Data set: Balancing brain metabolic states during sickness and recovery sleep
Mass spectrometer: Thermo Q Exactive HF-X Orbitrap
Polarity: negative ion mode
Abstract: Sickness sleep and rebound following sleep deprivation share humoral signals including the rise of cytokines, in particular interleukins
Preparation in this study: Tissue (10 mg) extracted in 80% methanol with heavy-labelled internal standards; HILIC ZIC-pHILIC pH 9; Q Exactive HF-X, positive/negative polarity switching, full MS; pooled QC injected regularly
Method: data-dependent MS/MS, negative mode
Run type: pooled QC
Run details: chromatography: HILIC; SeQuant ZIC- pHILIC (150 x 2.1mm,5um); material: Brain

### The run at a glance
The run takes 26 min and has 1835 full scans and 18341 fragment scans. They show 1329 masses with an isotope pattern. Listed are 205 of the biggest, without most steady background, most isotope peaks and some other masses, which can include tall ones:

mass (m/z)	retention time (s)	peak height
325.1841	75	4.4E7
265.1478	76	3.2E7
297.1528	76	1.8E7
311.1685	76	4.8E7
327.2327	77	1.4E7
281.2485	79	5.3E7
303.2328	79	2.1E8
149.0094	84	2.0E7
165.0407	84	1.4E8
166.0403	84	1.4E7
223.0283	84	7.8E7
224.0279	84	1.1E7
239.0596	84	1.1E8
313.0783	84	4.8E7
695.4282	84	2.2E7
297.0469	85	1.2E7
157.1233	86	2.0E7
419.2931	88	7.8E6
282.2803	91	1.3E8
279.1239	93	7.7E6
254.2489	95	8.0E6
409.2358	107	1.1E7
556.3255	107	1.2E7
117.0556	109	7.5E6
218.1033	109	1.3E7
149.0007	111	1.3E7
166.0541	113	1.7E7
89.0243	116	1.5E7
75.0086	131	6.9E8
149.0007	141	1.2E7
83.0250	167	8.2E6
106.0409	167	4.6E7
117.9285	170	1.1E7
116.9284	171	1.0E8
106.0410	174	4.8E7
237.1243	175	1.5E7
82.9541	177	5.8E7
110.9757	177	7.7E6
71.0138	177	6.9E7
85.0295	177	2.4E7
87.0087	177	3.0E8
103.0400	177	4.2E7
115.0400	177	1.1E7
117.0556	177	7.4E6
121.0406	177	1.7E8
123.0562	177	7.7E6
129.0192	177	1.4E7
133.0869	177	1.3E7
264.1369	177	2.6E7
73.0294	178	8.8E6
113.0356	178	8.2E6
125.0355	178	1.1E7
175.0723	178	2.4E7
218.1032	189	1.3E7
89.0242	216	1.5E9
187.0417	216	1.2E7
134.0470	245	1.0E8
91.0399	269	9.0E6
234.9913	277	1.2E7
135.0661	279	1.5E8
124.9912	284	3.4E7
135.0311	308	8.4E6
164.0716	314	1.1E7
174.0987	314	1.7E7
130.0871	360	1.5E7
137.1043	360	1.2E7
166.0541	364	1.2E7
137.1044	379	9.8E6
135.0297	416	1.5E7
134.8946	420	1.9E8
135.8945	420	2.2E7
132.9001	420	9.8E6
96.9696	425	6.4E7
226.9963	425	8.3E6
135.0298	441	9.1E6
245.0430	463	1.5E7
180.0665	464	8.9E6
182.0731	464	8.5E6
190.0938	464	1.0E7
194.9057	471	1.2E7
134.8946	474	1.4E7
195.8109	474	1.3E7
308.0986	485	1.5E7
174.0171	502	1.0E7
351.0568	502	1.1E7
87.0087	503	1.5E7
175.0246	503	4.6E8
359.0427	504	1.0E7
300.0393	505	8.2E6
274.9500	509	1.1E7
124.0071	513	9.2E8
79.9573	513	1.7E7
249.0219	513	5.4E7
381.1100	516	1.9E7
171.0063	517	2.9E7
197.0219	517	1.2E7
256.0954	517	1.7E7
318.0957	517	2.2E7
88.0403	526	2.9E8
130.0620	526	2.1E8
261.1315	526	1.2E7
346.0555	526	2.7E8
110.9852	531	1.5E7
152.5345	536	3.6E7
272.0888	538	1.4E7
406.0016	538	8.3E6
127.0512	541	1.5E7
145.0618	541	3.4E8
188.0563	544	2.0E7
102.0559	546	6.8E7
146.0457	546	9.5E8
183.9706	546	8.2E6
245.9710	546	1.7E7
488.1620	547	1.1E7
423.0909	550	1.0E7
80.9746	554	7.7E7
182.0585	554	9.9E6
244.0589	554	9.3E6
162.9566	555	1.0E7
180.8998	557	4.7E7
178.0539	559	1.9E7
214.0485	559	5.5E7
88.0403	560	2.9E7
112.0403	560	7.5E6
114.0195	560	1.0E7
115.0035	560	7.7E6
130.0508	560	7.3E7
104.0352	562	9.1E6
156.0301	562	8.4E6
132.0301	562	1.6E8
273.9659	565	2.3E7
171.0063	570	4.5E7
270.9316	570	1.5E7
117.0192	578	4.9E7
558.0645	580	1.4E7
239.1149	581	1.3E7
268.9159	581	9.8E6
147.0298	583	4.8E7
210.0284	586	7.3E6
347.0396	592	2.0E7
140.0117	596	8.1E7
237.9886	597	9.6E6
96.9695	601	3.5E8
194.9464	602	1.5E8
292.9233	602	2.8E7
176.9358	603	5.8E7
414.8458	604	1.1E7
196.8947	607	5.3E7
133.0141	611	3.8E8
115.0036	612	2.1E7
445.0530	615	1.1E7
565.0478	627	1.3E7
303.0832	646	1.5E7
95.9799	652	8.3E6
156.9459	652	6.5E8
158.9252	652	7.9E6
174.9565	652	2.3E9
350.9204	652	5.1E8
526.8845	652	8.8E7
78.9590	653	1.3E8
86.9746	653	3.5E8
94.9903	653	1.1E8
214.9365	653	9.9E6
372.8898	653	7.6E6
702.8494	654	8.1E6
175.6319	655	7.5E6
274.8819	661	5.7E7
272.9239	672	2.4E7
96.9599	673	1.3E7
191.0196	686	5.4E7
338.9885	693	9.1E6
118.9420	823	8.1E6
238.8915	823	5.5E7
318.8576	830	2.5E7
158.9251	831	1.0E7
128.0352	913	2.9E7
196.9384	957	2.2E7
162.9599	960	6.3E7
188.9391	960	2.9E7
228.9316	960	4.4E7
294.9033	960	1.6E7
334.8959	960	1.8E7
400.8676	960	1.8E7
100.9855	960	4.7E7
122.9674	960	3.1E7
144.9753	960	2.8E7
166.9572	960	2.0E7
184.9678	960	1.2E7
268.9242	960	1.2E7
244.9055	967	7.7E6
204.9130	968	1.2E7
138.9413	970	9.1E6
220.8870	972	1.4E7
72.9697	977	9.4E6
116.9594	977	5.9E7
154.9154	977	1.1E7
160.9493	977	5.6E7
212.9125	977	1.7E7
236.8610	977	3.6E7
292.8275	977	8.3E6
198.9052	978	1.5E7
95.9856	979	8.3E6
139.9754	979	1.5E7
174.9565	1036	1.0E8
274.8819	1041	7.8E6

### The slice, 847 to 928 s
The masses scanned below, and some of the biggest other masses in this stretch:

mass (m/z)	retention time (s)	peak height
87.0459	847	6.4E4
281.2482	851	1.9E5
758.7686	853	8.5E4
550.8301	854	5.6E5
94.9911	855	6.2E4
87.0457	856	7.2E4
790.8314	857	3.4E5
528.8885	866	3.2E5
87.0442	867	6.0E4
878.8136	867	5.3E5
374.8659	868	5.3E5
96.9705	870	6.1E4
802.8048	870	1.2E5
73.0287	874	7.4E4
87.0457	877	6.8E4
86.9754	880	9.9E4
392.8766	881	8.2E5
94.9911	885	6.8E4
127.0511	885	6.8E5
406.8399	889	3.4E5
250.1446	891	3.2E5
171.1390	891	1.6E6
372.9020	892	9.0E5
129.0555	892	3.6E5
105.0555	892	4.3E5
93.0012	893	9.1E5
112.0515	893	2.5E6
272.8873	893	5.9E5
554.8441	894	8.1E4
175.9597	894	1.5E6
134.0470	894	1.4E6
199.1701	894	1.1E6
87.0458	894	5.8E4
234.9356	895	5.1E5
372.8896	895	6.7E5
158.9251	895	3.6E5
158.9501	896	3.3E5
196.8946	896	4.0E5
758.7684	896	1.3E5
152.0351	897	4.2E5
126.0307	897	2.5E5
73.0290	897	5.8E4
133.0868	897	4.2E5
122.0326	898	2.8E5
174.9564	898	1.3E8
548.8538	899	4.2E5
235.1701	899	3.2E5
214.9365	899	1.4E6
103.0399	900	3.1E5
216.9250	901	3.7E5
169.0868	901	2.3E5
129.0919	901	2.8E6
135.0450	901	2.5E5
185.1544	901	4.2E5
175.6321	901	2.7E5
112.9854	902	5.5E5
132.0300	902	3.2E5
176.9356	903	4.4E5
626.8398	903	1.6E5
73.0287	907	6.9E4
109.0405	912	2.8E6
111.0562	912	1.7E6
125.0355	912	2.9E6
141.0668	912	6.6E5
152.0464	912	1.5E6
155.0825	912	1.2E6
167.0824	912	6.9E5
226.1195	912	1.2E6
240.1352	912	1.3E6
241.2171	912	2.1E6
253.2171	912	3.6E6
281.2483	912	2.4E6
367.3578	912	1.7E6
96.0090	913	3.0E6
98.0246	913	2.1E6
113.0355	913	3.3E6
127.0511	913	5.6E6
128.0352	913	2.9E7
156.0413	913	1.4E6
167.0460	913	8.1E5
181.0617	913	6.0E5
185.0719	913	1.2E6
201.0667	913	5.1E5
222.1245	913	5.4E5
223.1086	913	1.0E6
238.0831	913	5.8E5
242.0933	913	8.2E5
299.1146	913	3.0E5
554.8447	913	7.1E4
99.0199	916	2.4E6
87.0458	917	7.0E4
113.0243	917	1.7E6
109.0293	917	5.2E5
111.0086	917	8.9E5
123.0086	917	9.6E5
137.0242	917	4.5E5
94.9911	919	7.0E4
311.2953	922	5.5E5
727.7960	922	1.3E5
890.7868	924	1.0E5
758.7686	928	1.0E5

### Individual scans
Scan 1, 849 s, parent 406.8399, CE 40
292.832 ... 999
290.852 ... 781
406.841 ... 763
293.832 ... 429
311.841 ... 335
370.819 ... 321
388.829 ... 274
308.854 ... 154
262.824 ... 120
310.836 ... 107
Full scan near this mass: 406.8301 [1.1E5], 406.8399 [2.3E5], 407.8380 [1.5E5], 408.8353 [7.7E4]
Reads as inorganic or metal-containing ion. Estimated probability 0.80.

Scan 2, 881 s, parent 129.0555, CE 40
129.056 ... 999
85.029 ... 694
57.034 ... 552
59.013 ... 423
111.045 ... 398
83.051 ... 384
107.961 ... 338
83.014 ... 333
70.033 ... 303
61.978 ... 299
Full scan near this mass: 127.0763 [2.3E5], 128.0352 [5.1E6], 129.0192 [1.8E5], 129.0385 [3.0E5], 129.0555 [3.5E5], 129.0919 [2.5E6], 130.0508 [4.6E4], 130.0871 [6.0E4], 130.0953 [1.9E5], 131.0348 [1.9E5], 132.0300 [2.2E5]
The ion is C6H9O3-. Estimated probability 1.00.
Fragment ions:
- 129.056: precursor
- 111.045: C6H7O2-
- 85.029: C4H5O2-
- 83.051: C5H7O-
- 83.014: C4H3O2-
- 59.013: C2H3O2-
- 57.034: C3H5O-

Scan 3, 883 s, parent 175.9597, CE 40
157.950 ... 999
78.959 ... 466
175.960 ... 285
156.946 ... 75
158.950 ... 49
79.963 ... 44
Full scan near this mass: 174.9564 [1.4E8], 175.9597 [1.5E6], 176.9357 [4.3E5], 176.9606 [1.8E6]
The ion is CH5O6P2-. The selected precursor is its M+1 isotope peak.

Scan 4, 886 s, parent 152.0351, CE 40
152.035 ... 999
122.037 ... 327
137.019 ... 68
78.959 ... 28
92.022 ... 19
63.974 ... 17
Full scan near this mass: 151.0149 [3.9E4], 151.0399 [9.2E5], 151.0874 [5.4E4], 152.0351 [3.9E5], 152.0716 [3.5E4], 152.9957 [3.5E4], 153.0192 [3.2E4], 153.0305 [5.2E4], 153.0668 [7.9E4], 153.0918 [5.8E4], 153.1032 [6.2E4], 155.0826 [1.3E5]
C7H6NO3-; most likely C7H7NO3 as [M-H]-. No structure assigned.

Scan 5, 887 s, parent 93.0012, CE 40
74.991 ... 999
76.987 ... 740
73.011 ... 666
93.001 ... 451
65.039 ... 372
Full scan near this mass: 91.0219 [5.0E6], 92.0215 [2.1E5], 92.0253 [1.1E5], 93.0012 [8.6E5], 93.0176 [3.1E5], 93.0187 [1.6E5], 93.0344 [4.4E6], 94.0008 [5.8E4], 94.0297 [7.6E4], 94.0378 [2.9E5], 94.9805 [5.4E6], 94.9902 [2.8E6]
Best ion formula, uncertain: C2H5O2S-. Another ion of the same compound would help confirm this. The spectrum may be mixed.

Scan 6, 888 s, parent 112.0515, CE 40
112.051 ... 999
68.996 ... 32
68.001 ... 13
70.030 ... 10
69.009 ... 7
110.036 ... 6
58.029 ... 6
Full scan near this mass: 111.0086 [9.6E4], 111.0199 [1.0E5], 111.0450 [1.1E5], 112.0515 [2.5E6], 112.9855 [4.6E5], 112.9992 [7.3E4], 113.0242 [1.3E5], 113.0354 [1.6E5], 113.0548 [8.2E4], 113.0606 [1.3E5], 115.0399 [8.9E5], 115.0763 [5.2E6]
The ion is C4H6N3O-.

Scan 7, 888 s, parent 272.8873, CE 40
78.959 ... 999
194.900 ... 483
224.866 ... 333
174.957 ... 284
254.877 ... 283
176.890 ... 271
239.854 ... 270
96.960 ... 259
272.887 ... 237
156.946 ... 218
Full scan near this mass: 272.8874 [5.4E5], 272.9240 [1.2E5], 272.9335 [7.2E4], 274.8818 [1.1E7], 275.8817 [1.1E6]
Reads as inorganic or metal-containing ion. Estimated probability 0.80.

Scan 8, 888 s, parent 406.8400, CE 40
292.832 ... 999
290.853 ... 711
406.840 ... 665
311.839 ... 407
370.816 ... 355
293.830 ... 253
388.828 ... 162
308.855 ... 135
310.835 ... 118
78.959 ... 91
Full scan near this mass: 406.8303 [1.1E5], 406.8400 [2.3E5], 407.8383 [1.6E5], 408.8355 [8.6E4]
Reads as inorganic or metal-containing ion. Estimated probability 0.80.

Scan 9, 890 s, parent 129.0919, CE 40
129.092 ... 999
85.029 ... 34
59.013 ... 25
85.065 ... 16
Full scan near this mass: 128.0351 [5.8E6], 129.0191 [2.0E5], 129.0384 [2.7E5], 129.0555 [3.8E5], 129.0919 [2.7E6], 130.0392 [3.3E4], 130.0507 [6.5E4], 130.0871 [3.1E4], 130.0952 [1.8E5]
C7H13O2-; most likely C7H14O2 as [M-H]-. No structure assigned. Estimated probability 0.98. Likely class: Fatty Acyls.
Ranked candidates for C7H14O2 [M-H]-:
- 3,4-dimethyl valeric acid, CC(C)C(C)CC(=O)O, p=12%
- CCCC(C)CC(=O)O, p=3%
- other, p=85%
Fragment ions:
- 129.092: precursor
- 85.065: C5H9O-
- 85.029: C4H5O2-
- 59.013: C2H3O2-

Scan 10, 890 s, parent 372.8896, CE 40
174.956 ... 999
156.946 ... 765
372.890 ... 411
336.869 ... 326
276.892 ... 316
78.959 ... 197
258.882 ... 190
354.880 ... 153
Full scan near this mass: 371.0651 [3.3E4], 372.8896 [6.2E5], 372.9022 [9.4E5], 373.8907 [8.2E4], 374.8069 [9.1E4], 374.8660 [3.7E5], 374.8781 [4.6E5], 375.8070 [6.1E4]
Reads as inorganic or metal-containing ion. Estimated probability 0.80. The spectrum may be mixed.

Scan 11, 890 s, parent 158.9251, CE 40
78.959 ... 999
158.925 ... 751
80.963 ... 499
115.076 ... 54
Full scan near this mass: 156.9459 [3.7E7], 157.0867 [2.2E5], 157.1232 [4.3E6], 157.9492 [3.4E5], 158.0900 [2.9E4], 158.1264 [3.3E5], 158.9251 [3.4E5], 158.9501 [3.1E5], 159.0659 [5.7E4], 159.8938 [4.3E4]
Reads as inorganic or metal-containing ion. Estimated probability 0.80. The spectrum may be mixed.

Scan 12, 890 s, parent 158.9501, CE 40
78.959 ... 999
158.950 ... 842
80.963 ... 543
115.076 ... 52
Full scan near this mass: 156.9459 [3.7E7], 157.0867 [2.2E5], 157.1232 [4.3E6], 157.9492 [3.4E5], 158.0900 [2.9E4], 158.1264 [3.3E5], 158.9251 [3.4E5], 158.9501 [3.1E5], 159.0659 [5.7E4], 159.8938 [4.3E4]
Reads as inorganic or metal-containing ion. Estimated probability 0.80. The spectrum may be mixed.

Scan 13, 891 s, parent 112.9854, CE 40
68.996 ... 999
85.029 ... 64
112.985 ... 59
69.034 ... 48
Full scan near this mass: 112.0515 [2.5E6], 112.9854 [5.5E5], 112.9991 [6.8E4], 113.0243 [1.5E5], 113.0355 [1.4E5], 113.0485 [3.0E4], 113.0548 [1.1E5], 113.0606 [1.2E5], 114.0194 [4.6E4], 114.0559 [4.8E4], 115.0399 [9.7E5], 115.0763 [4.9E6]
[M-H]- of C2HF3O2; a weak lead is Trifluoroacetic acid, O=C(O)C(F)(F)F or something close to it. Estimated probability 0.52. Likely class: Carboxylic acids and derivatives. The spectrum may be mixed.
Ranked candidates for C2HF3O2 [M-H]-:
- Trifluoroacetic acid, O=C(O)C(F)(F)F, p=49%
- other, p=51%
Fragment ions:
- 112.985: precursor
- 68.996: CF3-

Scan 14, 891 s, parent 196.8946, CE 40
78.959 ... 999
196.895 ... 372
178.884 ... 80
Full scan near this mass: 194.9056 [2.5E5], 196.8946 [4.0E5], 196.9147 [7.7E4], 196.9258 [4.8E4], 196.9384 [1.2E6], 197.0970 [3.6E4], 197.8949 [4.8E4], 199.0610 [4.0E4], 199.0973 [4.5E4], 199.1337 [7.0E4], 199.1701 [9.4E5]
Reads as inorganic or metal-containing ion. Estimated probability 0.80. The spectrum may be mixed.

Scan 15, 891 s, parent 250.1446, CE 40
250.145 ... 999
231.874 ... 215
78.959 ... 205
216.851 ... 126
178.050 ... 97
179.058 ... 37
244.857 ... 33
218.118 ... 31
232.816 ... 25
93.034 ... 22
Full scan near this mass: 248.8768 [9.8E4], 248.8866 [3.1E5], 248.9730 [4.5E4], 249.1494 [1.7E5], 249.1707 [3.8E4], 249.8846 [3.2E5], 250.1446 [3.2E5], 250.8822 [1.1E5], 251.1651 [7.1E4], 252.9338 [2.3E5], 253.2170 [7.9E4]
Precursor loses CH4O to 218.118. By mass alone: 93.034 C6H5O-. No confident formula. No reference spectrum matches.

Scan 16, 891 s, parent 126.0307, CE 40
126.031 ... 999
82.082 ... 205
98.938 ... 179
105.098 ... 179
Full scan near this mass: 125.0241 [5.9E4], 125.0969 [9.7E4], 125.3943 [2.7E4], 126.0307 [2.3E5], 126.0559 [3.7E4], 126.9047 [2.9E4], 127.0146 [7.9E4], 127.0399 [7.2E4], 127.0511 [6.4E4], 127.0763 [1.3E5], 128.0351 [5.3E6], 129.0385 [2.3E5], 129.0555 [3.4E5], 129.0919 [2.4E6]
Best ion formula, uncertain: C4H4N3O2-.

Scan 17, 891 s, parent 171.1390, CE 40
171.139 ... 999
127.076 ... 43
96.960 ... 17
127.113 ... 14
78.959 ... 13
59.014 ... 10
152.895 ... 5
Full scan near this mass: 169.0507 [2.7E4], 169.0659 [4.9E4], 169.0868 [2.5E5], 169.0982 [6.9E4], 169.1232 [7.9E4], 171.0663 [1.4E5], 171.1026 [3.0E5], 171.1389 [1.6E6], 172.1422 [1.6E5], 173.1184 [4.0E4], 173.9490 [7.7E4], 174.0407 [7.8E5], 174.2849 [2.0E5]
C10H19O2-; most likely C10H20O2 as [M-H]-. No structure assigned. Estimated probability 0.99.
Fragment ions:
- 171.139: precursor
- 127.113: C8H15O-
- 127.076: C7H11O2-
- 59.014: C2H3O2-

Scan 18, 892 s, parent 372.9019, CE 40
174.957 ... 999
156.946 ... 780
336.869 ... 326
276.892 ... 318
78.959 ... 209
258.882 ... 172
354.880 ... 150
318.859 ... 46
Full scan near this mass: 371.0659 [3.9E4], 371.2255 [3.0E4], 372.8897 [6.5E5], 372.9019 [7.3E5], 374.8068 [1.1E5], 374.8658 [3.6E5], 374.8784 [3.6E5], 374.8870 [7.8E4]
Reads as inorganic or metal-containing ion. Estimated probability 0.80.

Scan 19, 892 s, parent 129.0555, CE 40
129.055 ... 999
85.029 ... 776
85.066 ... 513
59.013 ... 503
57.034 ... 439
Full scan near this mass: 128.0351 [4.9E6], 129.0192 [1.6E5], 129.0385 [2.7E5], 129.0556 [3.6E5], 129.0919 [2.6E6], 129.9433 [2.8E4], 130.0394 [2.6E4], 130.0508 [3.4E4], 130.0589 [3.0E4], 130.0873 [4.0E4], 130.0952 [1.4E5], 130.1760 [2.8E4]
The ion is C6H9O3-. Estimated probability 1.00.
Fragment ions:
- 129.055: precursor
- 85.066: C5H9O-
- 85.029: C4H5O2-
- 59.013: C2H3O2-
- 57.034: C3H5O-

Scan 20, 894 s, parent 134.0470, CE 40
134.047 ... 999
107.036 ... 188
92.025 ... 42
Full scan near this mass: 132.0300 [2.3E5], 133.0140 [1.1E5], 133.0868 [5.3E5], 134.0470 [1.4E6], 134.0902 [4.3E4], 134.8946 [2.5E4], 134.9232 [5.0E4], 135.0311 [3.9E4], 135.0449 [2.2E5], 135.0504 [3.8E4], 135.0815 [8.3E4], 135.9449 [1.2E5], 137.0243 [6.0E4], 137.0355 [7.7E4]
The ion is C5H4N5-. Estimated probability 1.00.
Fragment ions:
- 134.047: precursor
- 107.036: C4H3N4-
- 92.025: C4H2N3-

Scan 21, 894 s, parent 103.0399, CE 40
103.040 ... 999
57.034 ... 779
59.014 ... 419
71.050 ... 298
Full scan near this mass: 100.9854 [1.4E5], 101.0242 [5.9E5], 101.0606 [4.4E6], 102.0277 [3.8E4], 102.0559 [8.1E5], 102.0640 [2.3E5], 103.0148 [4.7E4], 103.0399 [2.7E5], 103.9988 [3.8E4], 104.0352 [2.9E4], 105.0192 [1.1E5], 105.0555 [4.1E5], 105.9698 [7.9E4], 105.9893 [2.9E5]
The ion is C4H7O3-. Estimated probability 1.00.
Fragment ions:
- 103.040: precursor
- 59.014: C2H3O2-
- 57.034: C3H5O-

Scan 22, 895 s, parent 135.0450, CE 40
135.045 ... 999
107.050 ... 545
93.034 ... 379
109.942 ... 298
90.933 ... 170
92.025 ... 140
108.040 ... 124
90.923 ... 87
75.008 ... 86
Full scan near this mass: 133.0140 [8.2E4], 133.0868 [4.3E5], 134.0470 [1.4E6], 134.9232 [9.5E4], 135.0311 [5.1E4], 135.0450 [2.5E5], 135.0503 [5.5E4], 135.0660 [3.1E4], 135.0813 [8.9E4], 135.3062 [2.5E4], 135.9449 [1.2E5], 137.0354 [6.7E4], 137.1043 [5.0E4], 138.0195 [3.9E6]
C8H7O2-; most likely C8H8O2 as [M-H]-. No structure assigned. Estimated probability 1.00. Likely class: Benzene and substituted derivatives.
Ranked candidates for C8H8O2 [M-H]-:
- Phenylacetic acid, O=C(O)Cc1ccccc1, p=14%
- 2-Hydroxyacetophenone, O=C(CO)c1ccccc1, p=14%
- 2'-Hydroxyacetophenone, CC(=O)c1ccccc1O, p=6%
- 3-Hydroxyacetophenone, CC(=O)c1cccc(O)c1, p=4%
- Methyl benzoate, COC(=O)c1ccccc1, p=3%
- other, p=59%
Fragment ions:
- 135.045: precursor
- 107.050: C7H7O-
- 93.034: C6H5O-

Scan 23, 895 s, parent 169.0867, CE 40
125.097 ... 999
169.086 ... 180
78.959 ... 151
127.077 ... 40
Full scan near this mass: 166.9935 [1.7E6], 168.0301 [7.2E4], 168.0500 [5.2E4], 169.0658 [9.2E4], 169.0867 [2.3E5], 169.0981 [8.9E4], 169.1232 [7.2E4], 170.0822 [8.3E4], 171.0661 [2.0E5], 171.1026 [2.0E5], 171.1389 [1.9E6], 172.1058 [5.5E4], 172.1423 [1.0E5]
C9H13O3-; most likely C9H14O3 as [M-H]-. No structure assigned. Estimated probability 0.93.
Fragment ions:
- 169.086: precursor
- 125.097: C8H13O-

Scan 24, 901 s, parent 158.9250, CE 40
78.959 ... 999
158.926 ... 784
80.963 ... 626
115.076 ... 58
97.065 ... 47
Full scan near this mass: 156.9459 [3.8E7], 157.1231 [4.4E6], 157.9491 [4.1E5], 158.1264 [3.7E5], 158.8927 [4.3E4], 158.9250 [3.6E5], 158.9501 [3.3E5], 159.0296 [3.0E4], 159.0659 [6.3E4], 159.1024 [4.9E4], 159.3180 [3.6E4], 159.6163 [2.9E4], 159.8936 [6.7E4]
Reads as inorganic or metal-containing ion. Estimated probability 0.80. The spectrum may be mixed.

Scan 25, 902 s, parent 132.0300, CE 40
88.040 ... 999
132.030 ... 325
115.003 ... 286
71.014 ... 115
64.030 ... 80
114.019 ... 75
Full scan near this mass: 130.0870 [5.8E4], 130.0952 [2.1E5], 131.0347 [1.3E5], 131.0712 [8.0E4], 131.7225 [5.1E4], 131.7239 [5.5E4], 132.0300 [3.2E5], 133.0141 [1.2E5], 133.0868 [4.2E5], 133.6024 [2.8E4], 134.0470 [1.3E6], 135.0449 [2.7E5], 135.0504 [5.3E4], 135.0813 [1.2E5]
The ion is C4H6NO4-. Estimated probability 1.00. Likely class: Carboxylic acids and derivatives.
Fragment ions:
- 132.030: precursor
- 115.003: C4H3O4-
- 114.019: C4H4NO3-
- 88.040: C3H6NO2-
- 71.014: C3H3O2-

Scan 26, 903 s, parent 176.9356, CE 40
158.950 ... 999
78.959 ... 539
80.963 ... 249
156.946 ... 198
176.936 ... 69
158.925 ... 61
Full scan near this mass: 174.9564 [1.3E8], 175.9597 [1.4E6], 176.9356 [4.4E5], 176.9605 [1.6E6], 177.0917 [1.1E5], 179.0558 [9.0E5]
Reads as inorganic or metal-containing ion. Estimated probability 0.80. The spectrum may be mixed.

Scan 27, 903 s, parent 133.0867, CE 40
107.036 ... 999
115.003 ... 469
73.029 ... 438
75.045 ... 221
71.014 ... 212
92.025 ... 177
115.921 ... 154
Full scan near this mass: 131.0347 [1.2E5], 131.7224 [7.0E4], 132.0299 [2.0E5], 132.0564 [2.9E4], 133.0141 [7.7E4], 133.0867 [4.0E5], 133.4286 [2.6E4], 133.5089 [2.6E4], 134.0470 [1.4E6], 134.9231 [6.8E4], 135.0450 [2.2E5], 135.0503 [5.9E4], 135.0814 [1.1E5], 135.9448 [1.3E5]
Best ion formula, uncertain: C6H13O3-. Some main peaks are unassigned, so the spectrum may be mixed.

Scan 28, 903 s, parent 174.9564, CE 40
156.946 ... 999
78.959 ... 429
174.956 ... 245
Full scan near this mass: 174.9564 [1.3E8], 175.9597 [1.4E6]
Likely Medronic acid, O=P(O)(O)CP(=O)(O)O (CH6O6P2, [M-H]-). Estimated probability 0.81. Likely class: Organic phosphonic acids and derivatives.
Ranked candidates for CH6O6P2 [M-H]-:
- Medronic acid, O=P(O)(O)CP(=O)(O)O, p=81%
- other, p=19%
Fragment ions:
- 174.956: precursor
- 156.946: CH3O5P2-
- 78.959: O3P- metaphosphate

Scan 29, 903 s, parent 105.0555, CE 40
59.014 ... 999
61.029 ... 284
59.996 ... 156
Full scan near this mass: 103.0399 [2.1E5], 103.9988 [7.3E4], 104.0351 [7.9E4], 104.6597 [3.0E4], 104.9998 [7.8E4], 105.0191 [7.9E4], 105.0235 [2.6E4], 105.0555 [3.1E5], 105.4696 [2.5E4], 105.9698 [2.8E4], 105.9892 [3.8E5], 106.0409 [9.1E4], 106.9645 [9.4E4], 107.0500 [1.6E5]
[M-H]- of C4H10O3; a weak lead is Diethylene glycol, OCCOCCO or something close to it. Estimated probability 0.51. Likely class: Organooxygen compounds.
Ranked candidates for C4H10O3 [M-H]-:
- Diethylene glycol, OCCOCCO, p=49%
- other, p=51%
Fragment ions:
- 61.029: C2H5O2-
- 59.014: C2H3O2-

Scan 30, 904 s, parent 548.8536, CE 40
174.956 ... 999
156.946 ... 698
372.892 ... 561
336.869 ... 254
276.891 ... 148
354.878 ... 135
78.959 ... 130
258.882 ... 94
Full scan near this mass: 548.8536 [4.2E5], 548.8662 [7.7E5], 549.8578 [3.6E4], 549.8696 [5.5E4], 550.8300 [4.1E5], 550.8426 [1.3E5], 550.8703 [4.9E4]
Reads as inorganic or metal-containing ion. Estimated probability 0.80. The spectrum may be mixed.

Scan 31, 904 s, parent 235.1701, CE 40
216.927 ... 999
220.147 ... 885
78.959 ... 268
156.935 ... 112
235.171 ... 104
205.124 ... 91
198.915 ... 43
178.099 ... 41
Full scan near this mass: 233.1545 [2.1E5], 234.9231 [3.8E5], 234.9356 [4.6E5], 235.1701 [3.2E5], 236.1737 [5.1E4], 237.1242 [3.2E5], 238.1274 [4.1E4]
C15H23O2-; most likely C15H24O2 as [M-H]-. No structure assigned. The spectrum may be mixed.

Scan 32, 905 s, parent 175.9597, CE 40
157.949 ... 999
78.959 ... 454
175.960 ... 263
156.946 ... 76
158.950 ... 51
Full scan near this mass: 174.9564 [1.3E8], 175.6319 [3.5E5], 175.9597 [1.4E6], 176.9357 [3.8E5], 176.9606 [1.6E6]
Reads as inorganic or metal-containing ion. Estimated probability 0.80.

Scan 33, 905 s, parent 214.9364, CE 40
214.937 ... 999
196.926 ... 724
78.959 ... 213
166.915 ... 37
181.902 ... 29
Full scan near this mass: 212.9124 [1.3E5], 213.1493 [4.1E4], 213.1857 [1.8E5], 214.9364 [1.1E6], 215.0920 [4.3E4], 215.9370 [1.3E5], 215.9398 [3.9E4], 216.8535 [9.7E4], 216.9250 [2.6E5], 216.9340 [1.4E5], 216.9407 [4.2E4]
Reads as inorganic or metal-containing ion. Estimated probability 0.80.

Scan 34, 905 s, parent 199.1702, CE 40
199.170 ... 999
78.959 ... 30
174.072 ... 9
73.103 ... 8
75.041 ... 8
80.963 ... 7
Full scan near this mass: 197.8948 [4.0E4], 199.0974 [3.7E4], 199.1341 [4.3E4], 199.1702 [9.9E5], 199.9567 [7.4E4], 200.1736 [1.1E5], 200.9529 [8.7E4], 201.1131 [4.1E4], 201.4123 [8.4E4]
The ion is C12H23O2-.

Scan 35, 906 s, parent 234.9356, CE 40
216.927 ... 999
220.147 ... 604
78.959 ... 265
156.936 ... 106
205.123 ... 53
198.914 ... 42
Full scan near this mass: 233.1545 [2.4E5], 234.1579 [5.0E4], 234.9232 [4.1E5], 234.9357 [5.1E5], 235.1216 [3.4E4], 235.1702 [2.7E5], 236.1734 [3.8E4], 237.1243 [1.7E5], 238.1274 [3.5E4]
Reads as inorganic or metal-containing ion. Estimated probability 0.80. The spectrum may be mixed.

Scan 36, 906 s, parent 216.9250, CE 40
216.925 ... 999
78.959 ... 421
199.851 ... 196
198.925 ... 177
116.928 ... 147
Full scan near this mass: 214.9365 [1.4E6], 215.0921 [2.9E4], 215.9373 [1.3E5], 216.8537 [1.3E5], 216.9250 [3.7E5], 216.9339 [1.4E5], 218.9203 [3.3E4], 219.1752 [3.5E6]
Reads as inorganic or metal-containing ion. Estimated probability 0.80.

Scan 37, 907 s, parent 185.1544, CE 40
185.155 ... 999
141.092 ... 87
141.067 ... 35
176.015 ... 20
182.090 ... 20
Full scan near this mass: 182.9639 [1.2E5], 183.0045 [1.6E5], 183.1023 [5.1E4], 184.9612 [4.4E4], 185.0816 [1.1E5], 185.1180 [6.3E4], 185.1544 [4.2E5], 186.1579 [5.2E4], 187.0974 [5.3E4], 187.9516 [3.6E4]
C11H21O2-; most likely C11H22O2 as [M-H]-. No structure assigned. Estimated probability 0.82.
Fragment ions:
- 185.155: precursor
- 141.092: C8H13O2-

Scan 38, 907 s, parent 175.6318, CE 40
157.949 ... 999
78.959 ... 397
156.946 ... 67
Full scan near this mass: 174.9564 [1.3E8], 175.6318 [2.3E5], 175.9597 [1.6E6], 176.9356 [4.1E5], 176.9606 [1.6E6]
Reads as inorganic or metal-containing ion. Estimated probability 0.80. The spectrum may be mixed.

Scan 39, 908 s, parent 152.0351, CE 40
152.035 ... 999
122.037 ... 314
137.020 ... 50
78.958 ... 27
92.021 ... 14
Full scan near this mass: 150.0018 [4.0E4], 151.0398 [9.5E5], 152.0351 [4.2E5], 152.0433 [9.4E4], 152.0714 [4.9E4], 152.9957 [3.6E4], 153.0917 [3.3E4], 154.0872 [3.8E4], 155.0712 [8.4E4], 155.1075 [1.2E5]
C7H6NO3-; most likely C7H7NO3 as [M-H]-. No structure assigned.

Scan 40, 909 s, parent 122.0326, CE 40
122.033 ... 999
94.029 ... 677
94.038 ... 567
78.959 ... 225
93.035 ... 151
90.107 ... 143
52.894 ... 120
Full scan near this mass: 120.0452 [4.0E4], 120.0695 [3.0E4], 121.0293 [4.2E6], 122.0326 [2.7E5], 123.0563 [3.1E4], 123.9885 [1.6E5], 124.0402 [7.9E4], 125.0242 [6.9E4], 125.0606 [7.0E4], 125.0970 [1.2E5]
Precursor loses CO to 94.038. No confident formula. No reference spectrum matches.

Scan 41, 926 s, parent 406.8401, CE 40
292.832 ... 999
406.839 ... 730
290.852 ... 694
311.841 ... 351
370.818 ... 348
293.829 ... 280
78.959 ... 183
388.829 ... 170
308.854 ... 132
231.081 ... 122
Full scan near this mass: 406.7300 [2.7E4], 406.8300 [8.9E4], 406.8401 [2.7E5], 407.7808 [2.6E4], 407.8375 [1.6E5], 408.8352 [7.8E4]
Reads as inorganic or metal-containing ion. Estimated probability 0.80.

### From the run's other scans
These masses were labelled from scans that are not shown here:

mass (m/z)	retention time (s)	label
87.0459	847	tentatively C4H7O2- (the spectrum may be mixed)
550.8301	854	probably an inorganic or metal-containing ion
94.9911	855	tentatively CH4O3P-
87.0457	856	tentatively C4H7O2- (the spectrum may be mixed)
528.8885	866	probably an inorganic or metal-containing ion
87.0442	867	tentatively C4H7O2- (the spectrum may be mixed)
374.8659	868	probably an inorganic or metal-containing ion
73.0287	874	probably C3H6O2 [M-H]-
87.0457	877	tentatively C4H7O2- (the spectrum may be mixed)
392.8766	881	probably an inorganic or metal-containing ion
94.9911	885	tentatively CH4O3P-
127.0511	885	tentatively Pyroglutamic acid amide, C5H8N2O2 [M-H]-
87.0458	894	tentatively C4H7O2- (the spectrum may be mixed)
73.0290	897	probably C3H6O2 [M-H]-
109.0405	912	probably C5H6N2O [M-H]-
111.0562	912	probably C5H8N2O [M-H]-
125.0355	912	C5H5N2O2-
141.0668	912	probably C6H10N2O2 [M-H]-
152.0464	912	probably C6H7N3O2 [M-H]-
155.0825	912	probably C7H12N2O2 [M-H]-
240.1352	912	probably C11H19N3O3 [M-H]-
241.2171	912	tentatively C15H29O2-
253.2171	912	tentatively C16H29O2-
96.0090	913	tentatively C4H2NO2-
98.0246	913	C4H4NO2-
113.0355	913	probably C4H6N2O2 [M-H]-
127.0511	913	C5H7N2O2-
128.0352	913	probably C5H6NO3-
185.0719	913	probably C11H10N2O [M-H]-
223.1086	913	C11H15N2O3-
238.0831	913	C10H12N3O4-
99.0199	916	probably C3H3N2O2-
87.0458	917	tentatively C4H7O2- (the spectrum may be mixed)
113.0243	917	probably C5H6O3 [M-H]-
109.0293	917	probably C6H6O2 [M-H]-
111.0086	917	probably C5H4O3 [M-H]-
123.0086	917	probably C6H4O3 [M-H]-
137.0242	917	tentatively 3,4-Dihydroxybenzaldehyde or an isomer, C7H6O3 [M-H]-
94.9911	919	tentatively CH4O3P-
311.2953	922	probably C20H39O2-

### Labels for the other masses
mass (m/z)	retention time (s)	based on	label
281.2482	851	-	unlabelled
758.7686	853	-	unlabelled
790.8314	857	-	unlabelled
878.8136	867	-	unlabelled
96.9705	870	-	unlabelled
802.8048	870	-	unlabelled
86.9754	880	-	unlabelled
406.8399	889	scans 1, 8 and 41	probably an inorganic or metal-containing ion
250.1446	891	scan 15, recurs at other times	unlabelled (perhaps background, or a peak's tail)
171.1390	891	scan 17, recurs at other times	probably C10H20O2 [M-H]- (perhaps background, or a peak's tail)
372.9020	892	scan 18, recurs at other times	probably an inorganic or metal-containing ion (perhaps background, or a peak's tail)
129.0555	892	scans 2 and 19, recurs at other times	C6H9O3- (perhaps background, or a peak's tail)
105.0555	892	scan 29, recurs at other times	tentatively Diethylene glycol or an isomer, C4H10O3 [M-H]-, usually a lab contaminant (perhaps background, or a peak's tail)
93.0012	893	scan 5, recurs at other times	tentatively C2H5O2S- (the spectrum may be mixed) (perhaps background, or a peak's tail)
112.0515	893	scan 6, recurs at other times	probably C4H6N3O- (perhaps background, or a peak's tail)
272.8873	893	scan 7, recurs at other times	probably an inorganic or metal-containing ion (perhaps background, or a peak's tail)
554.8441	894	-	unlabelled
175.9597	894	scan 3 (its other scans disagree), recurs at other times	perhaps an isotope peak of CH5O6P2- (perhaps background, or a peak's tail)
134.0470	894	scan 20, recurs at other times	C5H4N5- (perhaps background, or a peak's tail)
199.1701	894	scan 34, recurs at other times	probably C12H23O2- (perhaps background, or a peak's tail)
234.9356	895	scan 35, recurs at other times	probably an inorganic or metal-containing ion (perhaps background, or a peak's tail)
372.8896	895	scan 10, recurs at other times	probably an inorganic or metal-containing ion (perhaps background, or a peak's tail)
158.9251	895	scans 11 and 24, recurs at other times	probably an inorganic or metal-containing ion (perhaps background, or a peak's tail)
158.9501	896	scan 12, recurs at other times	probably an inorganic or metal-containing ion (perhaps background, or a peak's tail)
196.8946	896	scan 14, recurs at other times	probably an inorganic or metal-containing ion (perhaps background, or a peak's tail)
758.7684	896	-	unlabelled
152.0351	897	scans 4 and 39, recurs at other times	probably C7H7NO3 [M-H]- (perhaps background, or a peak's tail)
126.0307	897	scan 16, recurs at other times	tentatively C4H4N3O2- (perhaps background, or a peak's tail)
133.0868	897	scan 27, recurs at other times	tentatively C6H13O3- (the spectrum may be mixed) (perhaps background, or a peak's tail)
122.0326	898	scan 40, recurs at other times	unlabelled (perhaps background, or a peak's tail)
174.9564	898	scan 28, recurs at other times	likely Medronic acid, CH6O6P2 [M-H]- (perhaps background, or a peak's tail)
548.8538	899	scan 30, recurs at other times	probably an inorganic or metal-containing ion (perhaps background, or a peak's tail)
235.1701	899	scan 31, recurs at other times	probably C15H24O2 [M-H]- (the spectrum may be mixed) (perhaps background, or a peak's tail)
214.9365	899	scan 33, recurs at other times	probably an inorganic or metal-containing ion (perhaps background, or a peak's tail)
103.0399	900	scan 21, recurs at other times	C4H7O3- (perhaps background, or a peak's tail)
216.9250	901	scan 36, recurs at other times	probably an inorganic or metal-containing ion (perhaps background, or a peak's tail)
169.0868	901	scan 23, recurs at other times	probably C9H14O3 [M-H]- (perhaps background, or a peak's tail)
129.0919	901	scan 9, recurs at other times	probably C7H14O2 [M-H]- (perhaps background, or a peak's tail)
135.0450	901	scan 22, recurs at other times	probably C8H8O2 [M-H]- (perhaps background, or a peak's tail)
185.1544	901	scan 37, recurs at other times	probably C11H22O2 [M-H]- (perhaps background, or a peak's tail)
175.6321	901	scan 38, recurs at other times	probably an inorganic or metal-containing ion (perhaps background, or a peak's tail)
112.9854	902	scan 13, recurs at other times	tentatively Trifluoroacetic acid or an isomer, C2HF3O2 [M-H]- (the spectrum may be mixed), usually a lab contaminant (perhaps background, or a peak's tail)
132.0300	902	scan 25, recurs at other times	C4H6NO4- (perhaps background, or a peak's tail)
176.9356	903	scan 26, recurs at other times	probably an inorganic or metal-containing ion (perhaps background, or a peak's tail)
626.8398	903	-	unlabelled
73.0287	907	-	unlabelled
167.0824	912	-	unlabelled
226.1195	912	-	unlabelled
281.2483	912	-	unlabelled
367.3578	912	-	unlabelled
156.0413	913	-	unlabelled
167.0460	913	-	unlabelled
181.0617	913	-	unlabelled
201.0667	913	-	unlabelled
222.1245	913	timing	probably [M-H-H2O]- of the molecule that gives 240.1352 (C11H19N3O3)
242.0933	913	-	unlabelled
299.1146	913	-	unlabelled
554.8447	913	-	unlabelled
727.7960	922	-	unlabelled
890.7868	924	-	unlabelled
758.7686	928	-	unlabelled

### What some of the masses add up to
- At 912 s, 2 masses probably come from one molecule, C11H19N3O3: 240.1352 [M-H]- and 222.1245 [M-H-H2O]-.